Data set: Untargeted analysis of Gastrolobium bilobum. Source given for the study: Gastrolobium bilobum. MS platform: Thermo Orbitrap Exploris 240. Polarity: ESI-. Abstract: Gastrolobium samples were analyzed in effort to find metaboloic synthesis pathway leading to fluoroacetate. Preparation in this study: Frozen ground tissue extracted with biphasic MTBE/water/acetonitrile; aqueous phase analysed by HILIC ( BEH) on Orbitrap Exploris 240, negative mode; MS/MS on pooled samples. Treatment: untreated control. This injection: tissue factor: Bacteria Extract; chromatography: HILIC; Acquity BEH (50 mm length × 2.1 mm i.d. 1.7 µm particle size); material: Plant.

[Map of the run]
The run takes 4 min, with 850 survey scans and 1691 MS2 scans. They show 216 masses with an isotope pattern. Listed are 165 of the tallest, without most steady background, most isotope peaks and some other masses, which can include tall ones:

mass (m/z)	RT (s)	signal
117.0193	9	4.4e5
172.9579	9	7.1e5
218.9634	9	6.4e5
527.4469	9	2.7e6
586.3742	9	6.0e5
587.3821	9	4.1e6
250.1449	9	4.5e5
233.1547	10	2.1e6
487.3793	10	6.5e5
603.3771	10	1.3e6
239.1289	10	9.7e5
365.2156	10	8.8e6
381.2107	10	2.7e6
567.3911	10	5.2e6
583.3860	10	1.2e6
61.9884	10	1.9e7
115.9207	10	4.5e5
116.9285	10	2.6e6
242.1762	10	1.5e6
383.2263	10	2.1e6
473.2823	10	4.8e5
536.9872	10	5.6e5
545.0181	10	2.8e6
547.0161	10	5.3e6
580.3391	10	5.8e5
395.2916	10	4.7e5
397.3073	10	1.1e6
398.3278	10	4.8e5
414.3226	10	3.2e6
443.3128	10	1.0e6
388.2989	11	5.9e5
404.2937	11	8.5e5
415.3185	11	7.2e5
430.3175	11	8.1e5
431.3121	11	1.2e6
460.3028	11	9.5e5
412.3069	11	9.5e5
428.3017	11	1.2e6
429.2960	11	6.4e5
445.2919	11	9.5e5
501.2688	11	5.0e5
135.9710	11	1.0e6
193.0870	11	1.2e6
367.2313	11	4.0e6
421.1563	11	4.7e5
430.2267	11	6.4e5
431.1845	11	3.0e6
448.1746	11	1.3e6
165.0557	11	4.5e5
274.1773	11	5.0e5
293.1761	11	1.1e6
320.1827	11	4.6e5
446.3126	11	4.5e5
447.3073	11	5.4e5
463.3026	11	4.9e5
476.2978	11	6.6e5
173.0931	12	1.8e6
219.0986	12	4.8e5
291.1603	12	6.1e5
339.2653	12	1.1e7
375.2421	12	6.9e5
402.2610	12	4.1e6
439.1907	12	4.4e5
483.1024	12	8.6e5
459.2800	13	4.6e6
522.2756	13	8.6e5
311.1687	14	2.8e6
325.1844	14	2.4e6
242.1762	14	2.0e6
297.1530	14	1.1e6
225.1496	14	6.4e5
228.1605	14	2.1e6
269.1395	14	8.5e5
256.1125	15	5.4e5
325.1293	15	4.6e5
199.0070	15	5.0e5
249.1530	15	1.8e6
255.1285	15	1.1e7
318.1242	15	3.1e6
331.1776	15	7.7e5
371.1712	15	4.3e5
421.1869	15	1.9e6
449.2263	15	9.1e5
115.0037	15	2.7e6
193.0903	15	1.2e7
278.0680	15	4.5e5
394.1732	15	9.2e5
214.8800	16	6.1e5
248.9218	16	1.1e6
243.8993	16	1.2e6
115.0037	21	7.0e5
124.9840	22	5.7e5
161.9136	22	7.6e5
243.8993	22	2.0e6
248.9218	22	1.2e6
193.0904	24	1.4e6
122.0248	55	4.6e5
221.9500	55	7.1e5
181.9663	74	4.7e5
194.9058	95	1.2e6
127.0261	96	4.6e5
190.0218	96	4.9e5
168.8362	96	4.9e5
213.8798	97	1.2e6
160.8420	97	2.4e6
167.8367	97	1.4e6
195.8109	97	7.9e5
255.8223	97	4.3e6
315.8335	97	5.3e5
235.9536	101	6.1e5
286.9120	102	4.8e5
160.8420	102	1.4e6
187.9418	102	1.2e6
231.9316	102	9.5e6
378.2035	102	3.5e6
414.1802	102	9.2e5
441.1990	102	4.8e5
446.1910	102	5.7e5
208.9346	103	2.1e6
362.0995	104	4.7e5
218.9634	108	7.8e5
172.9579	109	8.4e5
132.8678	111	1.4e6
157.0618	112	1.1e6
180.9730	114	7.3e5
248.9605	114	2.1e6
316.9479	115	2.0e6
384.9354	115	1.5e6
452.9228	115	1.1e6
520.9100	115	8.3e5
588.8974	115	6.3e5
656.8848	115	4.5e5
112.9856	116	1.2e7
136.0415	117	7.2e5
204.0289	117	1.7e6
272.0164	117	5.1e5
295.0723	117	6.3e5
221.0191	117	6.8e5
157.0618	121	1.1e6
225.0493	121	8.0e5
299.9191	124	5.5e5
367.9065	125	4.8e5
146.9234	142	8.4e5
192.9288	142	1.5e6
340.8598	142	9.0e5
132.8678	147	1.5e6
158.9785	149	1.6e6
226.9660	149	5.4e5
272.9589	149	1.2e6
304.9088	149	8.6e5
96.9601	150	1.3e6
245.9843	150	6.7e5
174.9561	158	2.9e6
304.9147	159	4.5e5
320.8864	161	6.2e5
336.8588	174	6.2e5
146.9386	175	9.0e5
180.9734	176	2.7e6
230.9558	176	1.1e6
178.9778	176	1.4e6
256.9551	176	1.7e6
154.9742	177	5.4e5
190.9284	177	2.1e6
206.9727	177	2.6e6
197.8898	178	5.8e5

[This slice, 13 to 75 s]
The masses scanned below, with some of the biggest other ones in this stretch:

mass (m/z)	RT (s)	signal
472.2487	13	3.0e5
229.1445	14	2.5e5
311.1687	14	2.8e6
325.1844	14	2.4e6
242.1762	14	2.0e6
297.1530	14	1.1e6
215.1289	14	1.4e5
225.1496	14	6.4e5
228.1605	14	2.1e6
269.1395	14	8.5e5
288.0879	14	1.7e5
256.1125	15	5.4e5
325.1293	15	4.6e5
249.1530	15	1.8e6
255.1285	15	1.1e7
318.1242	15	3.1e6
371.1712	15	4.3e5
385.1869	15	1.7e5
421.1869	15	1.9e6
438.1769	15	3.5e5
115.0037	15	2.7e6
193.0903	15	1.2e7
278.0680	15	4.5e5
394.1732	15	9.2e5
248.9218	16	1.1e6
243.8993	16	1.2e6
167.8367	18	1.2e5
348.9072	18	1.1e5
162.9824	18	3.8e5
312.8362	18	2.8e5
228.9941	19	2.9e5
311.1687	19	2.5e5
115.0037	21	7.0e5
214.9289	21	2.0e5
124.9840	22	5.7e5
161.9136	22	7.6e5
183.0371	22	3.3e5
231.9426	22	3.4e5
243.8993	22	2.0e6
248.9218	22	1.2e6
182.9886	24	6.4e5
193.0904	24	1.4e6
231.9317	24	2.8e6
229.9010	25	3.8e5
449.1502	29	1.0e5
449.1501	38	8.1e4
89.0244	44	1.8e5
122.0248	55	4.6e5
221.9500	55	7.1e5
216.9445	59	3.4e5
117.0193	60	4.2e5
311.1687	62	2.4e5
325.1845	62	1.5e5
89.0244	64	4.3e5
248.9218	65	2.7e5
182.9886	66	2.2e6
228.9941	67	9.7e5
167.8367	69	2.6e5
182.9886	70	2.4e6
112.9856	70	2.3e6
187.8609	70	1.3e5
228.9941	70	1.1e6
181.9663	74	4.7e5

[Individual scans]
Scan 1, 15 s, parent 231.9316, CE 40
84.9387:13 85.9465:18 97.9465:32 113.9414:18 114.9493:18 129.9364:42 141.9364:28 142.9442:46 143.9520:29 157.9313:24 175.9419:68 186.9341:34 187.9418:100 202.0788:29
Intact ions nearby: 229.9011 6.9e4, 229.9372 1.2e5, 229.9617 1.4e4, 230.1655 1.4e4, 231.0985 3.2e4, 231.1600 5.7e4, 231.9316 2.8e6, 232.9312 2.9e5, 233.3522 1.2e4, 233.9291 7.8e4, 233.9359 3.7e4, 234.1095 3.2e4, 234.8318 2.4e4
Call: Likely inorganic or metal-containing ion. Confidence 0.80.

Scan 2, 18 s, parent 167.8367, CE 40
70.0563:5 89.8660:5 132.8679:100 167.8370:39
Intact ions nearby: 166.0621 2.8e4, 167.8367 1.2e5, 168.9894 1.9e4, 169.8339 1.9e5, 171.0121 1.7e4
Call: Likely inorganic or metal-containing ion. This scan alone may not settle the call. Confidence 0.78.

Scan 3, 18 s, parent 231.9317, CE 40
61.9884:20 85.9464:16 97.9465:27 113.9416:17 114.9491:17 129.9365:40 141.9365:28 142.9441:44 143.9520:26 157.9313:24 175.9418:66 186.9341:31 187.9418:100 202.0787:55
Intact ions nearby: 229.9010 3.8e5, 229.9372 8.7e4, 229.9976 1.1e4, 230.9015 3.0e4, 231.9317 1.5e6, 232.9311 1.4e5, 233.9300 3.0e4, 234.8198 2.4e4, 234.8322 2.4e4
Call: Likely inorganic or metal-containing ion. Confidence 0.80.

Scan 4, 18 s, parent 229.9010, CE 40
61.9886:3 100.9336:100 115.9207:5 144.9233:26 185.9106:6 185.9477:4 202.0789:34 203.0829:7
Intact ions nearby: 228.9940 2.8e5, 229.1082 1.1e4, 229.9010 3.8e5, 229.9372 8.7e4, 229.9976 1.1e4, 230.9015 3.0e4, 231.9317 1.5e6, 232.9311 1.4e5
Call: Likely inorganic or metal-containing ion. Confidence 0.80.

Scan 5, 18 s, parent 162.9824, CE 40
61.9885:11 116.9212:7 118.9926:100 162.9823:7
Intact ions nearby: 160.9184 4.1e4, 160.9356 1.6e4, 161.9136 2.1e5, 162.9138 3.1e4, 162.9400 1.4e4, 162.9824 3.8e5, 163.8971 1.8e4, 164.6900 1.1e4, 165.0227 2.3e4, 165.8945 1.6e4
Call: Ion formula probably C3F5O2-. Confidence 0.85.
Peak formulas, by exact mass:
- 118.9926 C2F5- loss of CO2
- 162.9823 C3F5O2- (precursor)

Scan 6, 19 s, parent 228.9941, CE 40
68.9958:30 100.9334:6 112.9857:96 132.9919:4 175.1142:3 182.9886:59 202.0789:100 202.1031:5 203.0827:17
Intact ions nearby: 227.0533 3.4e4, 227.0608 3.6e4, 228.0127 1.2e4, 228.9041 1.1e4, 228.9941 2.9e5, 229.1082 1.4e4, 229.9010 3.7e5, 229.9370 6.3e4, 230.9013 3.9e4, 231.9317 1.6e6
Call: The ion is C4H3F6O4-. Confidence 0.98. Likely class: Organooxygen compounds.
Peak formulas, by exact mass:
- 68.9958 CF3- loss of C3H3F3O4
- 112.9857 C2F3O2- loss of C2H3F3O2
- 182.9886 C3HF6O2- loss of CH2O2

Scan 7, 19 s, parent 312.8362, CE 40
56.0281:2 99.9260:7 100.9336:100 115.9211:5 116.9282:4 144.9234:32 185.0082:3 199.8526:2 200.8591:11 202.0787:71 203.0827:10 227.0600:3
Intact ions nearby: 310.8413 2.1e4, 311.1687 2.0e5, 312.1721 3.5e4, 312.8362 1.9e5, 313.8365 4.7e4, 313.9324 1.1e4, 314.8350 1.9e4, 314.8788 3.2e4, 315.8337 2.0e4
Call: Likely inorganic or metal-containing ion. Confidence 0.80.

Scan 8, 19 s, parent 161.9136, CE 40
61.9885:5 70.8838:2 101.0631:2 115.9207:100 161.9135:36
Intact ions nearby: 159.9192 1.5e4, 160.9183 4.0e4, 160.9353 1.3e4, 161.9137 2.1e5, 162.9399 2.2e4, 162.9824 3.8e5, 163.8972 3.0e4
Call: Likely inorganic or metal-containing ion. This scan alone may not settle the call. Confidence 0.78.

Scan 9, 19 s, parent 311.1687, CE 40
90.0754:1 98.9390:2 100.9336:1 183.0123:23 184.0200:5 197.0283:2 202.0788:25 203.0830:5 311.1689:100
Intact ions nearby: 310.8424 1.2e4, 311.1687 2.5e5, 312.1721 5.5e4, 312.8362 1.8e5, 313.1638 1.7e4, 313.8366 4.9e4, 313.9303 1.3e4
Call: Ion C17H27O3S-, likely [M-H]- of C17H28O3S; structure open.

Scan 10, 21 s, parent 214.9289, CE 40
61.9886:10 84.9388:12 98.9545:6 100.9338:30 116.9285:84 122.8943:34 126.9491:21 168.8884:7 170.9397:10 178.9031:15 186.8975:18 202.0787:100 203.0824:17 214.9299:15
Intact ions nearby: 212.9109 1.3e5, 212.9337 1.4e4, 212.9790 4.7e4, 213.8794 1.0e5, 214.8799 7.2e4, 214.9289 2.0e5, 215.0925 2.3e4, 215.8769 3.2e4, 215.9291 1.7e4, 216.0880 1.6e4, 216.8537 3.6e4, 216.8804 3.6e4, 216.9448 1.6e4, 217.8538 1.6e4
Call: Likely inorganic or metal-containing ion. Confidence 0.80.

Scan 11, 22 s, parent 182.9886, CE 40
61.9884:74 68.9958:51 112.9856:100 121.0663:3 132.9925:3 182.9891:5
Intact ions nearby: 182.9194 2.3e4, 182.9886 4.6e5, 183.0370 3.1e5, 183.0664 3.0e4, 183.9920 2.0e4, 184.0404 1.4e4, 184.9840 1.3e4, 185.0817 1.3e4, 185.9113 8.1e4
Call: The ion is C3HF6O2-. Confidence 0.99. Likely class: Organooxygen compounds.
Peak formulas, by exact mass:
- 68.9958 CF3- loss of C2HF3O2
- 112.9856 C2F3O2- loss of CHF3
- 182.9891 C3HF6O2- (precursor)

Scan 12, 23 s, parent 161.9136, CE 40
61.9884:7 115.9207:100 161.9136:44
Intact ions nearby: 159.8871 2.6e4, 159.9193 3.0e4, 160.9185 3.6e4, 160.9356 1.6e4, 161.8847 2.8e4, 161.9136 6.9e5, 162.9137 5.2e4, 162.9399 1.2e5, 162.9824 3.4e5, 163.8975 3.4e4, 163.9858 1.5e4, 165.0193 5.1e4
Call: Likely inorganic or metal-containing ion. This scan alone may not settle the call. Confidence 0.78.

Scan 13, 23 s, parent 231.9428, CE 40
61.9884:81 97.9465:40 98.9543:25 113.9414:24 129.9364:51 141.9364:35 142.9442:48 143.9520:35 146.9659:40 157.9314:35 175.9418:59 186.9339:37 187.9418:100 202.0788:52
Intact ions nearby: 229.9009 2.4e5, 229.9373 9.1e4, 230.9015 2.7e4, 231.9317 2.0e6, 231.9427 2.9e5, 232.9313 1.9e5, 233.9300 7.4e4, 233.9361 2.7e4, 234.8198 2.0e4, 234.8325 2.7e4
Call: Likely inorganic or metal-containing ion. Confidence 0.80. The spectrum may be mixed.

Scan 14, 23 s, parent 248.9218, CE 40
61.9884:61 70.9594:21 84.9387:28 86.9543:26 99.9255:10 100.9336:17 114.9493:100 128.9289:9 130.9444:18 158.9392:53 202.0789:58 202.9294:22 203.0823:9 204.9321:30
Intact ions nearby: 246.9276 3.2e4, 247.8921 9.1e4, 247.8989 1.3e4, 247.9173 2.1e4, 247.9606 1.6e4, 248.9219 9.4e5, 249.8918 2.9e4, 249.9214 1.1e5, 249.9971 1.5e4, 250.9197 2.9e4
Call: Likely inorganic or metal-containing ion. Confidence 0.80.

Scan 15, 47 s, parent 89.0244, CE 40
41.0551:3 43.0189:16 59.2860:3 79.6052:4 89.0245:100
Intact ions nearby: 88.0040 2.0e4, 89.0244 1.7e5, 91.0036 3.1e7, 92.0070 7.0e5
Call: The ion is C3H5O3-. Confidence 1.00.
Peak formulas, by exact mass:
- 43.0189 C2H3O- loss of CH2O2
- 89.0245 C3H5O3- (precursor)

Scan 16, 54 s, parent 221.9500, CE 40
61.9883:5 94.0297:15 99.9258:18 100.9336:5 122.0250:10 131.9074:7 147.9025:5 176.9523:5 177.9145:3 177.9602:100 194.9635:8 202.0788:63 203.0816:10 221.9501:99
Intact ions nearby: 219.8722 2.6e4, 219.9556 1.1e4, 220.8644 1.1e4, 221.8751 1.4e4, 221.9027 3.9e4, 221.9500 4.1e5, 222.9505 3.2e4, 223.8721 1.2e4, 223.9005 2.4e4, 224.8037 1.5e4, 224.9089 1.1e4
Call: Likely iron adduct ion: FeC4H7N2O3Cl-. Confidence 0.87.

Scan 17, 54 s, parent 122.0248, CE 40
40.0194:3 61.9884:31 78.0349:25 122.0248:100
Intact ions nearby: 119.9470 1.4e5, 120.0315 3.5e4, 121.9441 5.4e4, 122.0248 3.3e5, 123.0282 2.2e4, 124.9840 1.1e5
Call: The ion is C6H4NO2-.

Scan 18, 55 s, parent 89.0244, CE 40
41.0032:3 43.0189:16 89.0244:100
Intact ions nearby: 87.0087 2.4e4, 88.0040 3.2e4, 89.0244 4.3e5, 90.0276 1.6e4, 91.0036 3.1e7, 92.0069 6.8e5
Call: The ion is C3H5O3-. Confidence 1.00.
Peak formulas, by exact mass:
- 41.0032 C2HO- loss of CH4O2
- 43.0189 C2H3O- loss of CH2O2
- 89.0244 C3H5O3- (precursor)

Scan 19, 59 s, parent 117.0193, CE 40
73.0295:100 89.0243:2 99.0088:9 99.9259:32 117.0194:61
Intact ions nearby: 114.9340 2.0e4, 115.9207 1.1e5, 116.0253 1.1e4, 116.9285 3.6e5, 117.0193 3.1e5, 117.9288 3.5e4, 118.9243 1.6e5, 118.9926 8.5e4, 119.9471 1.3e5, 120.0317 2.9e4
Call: Tentatively Succinic acid, O=C(O)CCC(=O)O (C4H6O4, [M-H]-). Confidence 0.67. The spectrum may be mixed.
Peak formulas, by exact mass:
- 73.0295 C3H5O2- loss of CO2
- 99.0088 C4H3O3- loss of H2O
- 117.0194 C4H5O4- (precursor)
Ranked candidates for C4H6O4 [M-H]-:
- Succinic acid, O=C(O)CCC(=O)O, p=0.67
- not listed, p=0.33

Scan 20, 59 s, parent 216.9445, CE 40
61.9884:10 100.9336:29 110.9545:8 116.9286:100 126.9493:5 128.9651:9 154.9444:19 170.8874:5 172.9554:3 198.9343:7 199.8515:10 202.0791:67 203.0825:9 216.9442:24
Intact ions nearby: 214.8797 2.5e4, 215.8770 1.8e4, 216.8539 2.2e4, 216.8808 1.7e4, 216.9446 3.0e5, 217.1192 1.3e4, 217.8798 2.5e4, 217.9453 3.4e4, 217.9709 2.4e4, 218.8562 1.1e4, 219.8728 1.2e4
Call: Likely inorganic or metal-containing ion. Confidence 0.80.

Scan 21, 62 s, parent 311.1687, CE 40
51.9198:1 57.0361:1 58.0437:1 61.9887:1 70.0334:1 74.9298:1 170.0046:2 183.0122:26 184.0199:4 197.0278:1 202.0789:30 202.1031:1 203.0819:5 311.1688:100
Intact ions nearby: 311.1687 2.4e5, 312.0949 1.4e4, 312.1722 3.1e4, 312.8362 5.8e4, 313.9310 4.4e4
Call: Ion C17H27O3S-, likely [M-H]- of C17H28O3S; structure open.

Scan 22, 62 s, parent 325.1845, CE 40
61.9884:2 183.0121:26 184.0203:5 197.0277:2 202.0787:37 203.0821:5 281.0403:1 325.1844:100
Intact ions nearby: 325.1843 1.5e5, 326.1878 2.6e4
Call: Ion formula probably C18H29O3S-.

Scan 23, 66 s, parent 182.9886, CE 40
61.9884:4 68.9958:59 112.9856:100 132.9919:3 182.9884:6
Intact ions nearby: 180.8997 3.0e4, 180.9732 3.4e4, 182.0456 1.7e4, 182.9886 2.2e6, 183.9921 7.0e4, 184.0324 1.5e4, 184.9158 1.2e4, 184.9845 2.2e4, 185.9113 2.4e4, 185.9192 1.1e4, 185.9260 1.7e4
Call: The ion is C3HF6O2-. Confidence 0.99. Likely class: Organooxygen compounds.
Peak formulas, by exact mass:
- 68.9958 CF3- loss of C2HF3O2
- 112.9856 C2F3O2- loss of CHF3
- 182.9884 C3HF6O2- (precursor)

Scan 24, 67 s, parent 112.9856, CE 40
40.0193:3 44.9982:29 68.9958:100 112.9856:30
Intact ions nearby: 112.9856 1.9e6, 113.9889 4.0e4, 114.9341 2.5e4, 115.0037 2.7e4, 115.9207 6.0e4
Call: The ion is C2F3O2-. Confidence 0.98. Likely class: Carboxylic acids and derivatives. Possibly formed in the source.
Peak formulas, by exact mass:
- 68.9958 CF3- loss of CO2
- 112.9856 C2F3O2- (precursor)

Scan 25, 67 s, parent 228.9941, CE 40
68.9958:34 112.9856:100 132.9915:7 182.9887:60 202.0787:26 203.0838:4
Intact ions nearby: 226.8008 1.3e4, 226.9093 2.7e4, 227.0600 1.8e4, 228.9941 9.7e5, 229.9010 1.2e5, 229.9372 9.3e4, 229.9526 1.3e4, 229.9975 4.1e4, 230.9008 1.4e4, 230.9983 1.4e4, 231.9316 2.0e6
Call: The ion is C4H3F6O4-. Confidence 0.98. Likely class: Organooxygen compounds.
Peak formulas, by exact mass:
- 68.9958 CF3- loss of C3H3F3O4
- 112.9856 C2F3O2- loss of C2H3F3O2
- 132.9915 C2HF4O2- loss of C2H2F2O2
- 182.9887 C3HF6O2- loss of CH2O2

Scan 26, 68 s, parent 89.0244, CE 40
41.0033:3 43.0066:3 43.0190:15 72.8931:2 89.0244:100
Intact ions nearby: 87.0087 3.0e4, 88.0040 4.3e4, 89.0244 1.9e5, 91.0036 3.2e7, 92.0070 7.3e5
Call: The ion is C3H5O3-. Confidence 1.00. Likely class: Hydroxy acids and derivatives.
Peak formulas, by exact mass:
- 41.0033 C2HO- loss of CH4O2
- 43.0190 C2H3O- loss of CH2O2
- 89.0244 C3H5O3- (precursor)

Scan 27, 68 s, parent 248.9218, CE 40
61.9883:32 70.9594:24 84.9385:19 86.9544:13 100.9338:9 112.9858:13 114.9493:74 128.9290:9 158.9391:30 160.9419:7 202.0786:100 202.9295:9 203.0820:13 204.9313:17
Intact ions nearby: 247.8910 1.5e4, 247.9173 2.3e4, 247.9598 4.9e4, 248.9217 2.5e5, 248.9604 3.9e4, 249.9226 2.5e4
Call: Likely inorganic or metal-containing ion. Confidence 0.80.

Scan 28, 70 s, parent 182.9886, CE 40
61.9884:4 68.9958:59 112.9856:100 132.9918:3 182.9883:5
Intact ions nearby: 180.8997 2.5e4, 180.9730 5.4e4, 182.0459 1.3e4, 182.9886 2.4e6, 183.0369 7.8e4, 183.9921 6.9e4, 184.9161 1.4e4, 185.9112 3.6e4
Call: The ion is C3HF6O2-. Confidence 0.99. Likely class: Organooxygen compounds.
Peak formulas, by exact mass:
- 68.9958 CF3- loss of C2HF3O2
- 112.9856 C2F3O2- loss of CHF3
- 182.9883 C3HF6O2- (precursor)

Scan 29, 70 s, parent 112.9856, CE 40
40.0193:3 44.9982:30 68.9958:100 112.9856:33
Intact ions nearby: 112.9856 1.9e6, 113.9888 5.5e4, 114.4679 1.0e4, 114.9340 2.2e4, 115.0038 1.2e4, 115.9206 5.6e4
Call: The ion is C2F3O2-. Confidence 0.98. Likely class: Carboxylic acids and derivatives. Possibly formed in the source.
Peak formulas, by exact mass:
- 68.9958 CF3- loss of CO2
- 112.9856 C2F3O2- (precursor)

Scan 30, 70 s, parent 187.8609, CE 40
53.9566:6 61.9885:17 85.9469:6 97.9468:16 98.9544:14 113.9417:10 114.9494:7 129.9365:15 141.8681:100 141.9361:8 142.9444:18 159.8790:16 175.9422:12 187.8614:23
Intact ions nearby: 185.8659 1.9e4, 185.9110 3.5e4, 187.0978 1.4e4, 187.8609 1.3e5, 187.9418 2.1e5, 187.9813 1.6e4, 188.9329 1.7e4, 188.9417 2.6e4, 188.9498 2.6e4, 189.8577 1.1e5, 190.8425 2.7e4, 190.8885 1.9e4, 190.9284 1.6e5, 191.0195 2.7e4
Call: Likely inorganic or metal-containing ion. Confidence 0.80. The spectrum may be mixed.

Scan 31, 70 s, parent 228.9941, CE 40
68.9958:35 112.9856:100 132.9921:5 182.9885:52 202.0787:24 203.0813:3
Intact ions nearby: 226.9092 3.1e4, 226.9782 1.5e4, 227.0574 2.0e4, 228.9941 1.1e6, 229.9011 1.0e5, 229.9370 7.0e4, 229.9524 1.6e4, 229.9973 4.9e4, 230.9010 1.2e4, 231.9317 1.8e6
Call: The ion is C4H3F6O4-. Confidence 0.98. Likely class: Organooxygen compounds.
Peak formulas, by exact mass:
- 68.9958 CF3- loss of C3H3F3O4
- 112.9856 C2F3O2- loss of C2H3F3O2
- 132.9921 C2HF4O2- loss of C2H2F2O2
- 182.9885 C3HF6O2- loss of CH2O2

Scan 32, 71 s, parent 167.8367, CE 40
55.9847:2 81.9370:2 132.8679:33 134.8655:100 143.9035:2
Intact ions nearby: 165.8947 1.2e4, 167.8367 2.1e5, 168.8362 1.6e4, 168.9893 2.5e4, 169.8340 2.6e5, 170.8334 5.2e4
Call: Likely inorganic or metal-containing ion. Confidence 0.65.

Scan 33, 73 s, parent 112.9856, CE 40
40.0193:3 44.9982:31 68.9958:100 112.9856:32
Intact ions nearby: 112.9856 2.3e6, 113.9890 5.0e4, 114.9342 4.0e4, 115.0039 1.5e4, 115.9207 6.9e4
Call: The ion is C2F3O2-. Confidence 0.98. Likely class: Carboxylic acids and derivatives. Possibly formed in the source.
Peak formulas, by exact mass:
- 68.9958 CF3- loss of CO2
- 112.9856 C2F3O2- (precursor)

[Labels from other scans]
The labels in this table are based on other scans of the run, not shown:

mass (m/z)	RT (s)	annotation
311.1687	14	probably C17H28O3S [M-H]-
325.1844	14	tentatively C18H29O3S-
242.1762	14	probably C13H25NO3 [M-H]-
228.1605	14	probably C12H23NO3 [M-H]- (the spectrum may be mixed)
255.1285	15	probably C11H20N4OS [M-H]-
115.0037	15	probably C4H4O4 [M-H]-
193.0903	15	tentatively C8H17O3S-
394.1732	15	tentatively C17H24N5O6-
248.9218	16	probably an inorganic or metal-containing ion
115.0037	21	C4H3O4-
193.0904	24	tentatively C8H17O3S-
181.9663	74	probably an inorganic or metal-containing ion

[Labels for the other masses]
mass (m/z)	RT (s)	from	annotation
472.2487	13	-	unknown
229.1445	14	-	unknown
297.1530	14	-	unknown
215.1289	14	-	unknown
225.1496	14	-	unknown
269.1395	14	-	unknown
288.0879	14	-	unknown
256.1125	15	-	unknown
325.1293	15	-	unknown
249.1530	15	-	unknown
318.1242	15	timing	probably [M+NO3]- of the molecule that gives 255.1285 (C11H20N4OS)
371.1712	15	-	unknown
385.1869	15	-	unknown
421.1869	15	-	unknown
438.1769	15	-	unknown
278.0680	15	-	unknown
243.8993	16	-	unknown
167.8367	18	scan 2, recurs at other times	probably an inorganic or metal-containing ion (perhaps background, or a peak's tail)
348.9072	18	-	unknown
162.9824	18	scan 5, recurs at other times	tentatively C3F5O2- (perhaps background, or a peak's tail)
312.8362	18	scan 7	probably an inorganic or metal-containing ion
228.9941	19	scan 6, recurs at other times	C4H3F6O4- (perhaps background, or a peak's tail)
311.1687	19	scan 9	probably C17H28O3S [M-H]-
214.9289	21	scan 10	probably an inorganic or metal-containing ion
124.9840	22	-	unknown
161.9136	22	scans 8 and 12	probably an inorganic or metal-containing ion
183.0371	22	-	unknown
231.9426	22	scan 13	probably an inorganic or metal-containing ion
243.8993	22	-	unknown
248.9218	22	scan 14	probably an inorganic or metal-containing ion
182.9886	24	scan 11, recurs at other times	C3HF6O2- (perhaps background, or a peak's tail)
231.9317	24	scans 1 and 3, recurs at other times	probably an inorganic or metal-containing ion (perhaps background, or a peak's tail)
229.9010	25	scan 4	probably an inorganic or metal-containing ion
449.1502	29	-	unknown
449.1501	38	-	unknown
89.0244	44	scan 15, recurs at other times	C3H5O3- (perhaps background, or a peak's tail)
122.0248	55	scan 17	probably C6H4NO2-
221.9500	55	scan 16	probably an iron adduct ion
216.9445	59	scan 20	probably an inorganic or metal-containing ion
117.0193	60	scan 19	tentatively Succinic acid, C4H6O4 [M-H]- (the spectrum may be mixed)
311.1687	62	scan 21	probably C17H28O3S [M-H]-
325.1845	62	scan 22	tentatively C18H29O3S-
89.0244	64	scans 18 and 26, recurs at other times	C3H5O3- (perhaps background, or a peak's tail)
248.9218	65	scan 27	probably an inorganic or metal-containing ion
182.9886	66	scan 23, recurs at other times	C3HF6O2- (perhaps background, or a peak's tail)
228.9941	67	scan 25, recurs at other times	C4H3F6O4- (perhaps background, or a peak's tail)
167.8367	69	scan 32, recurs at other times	probably an inorganic or metal-containing ion (perhaps background, or a peak's tail)
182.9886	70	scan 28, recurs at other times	C3HF6O2- (perhaps background, or a peak's tail)
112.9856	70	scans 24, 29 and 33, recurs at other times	C2F3O2- (perhaps background, or a peak's tail)
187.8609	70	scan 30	probably an inorganic or metal-containing ion
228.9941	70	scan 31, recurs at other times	C4H3F6O4- (perhaps background, or a peak's tail)

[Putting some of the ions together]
- At 15 s, 2 masses probably come from one molecule, C11H20N4OS: 255.1285 [M-H]- and 318.1242 [M+NO3]-.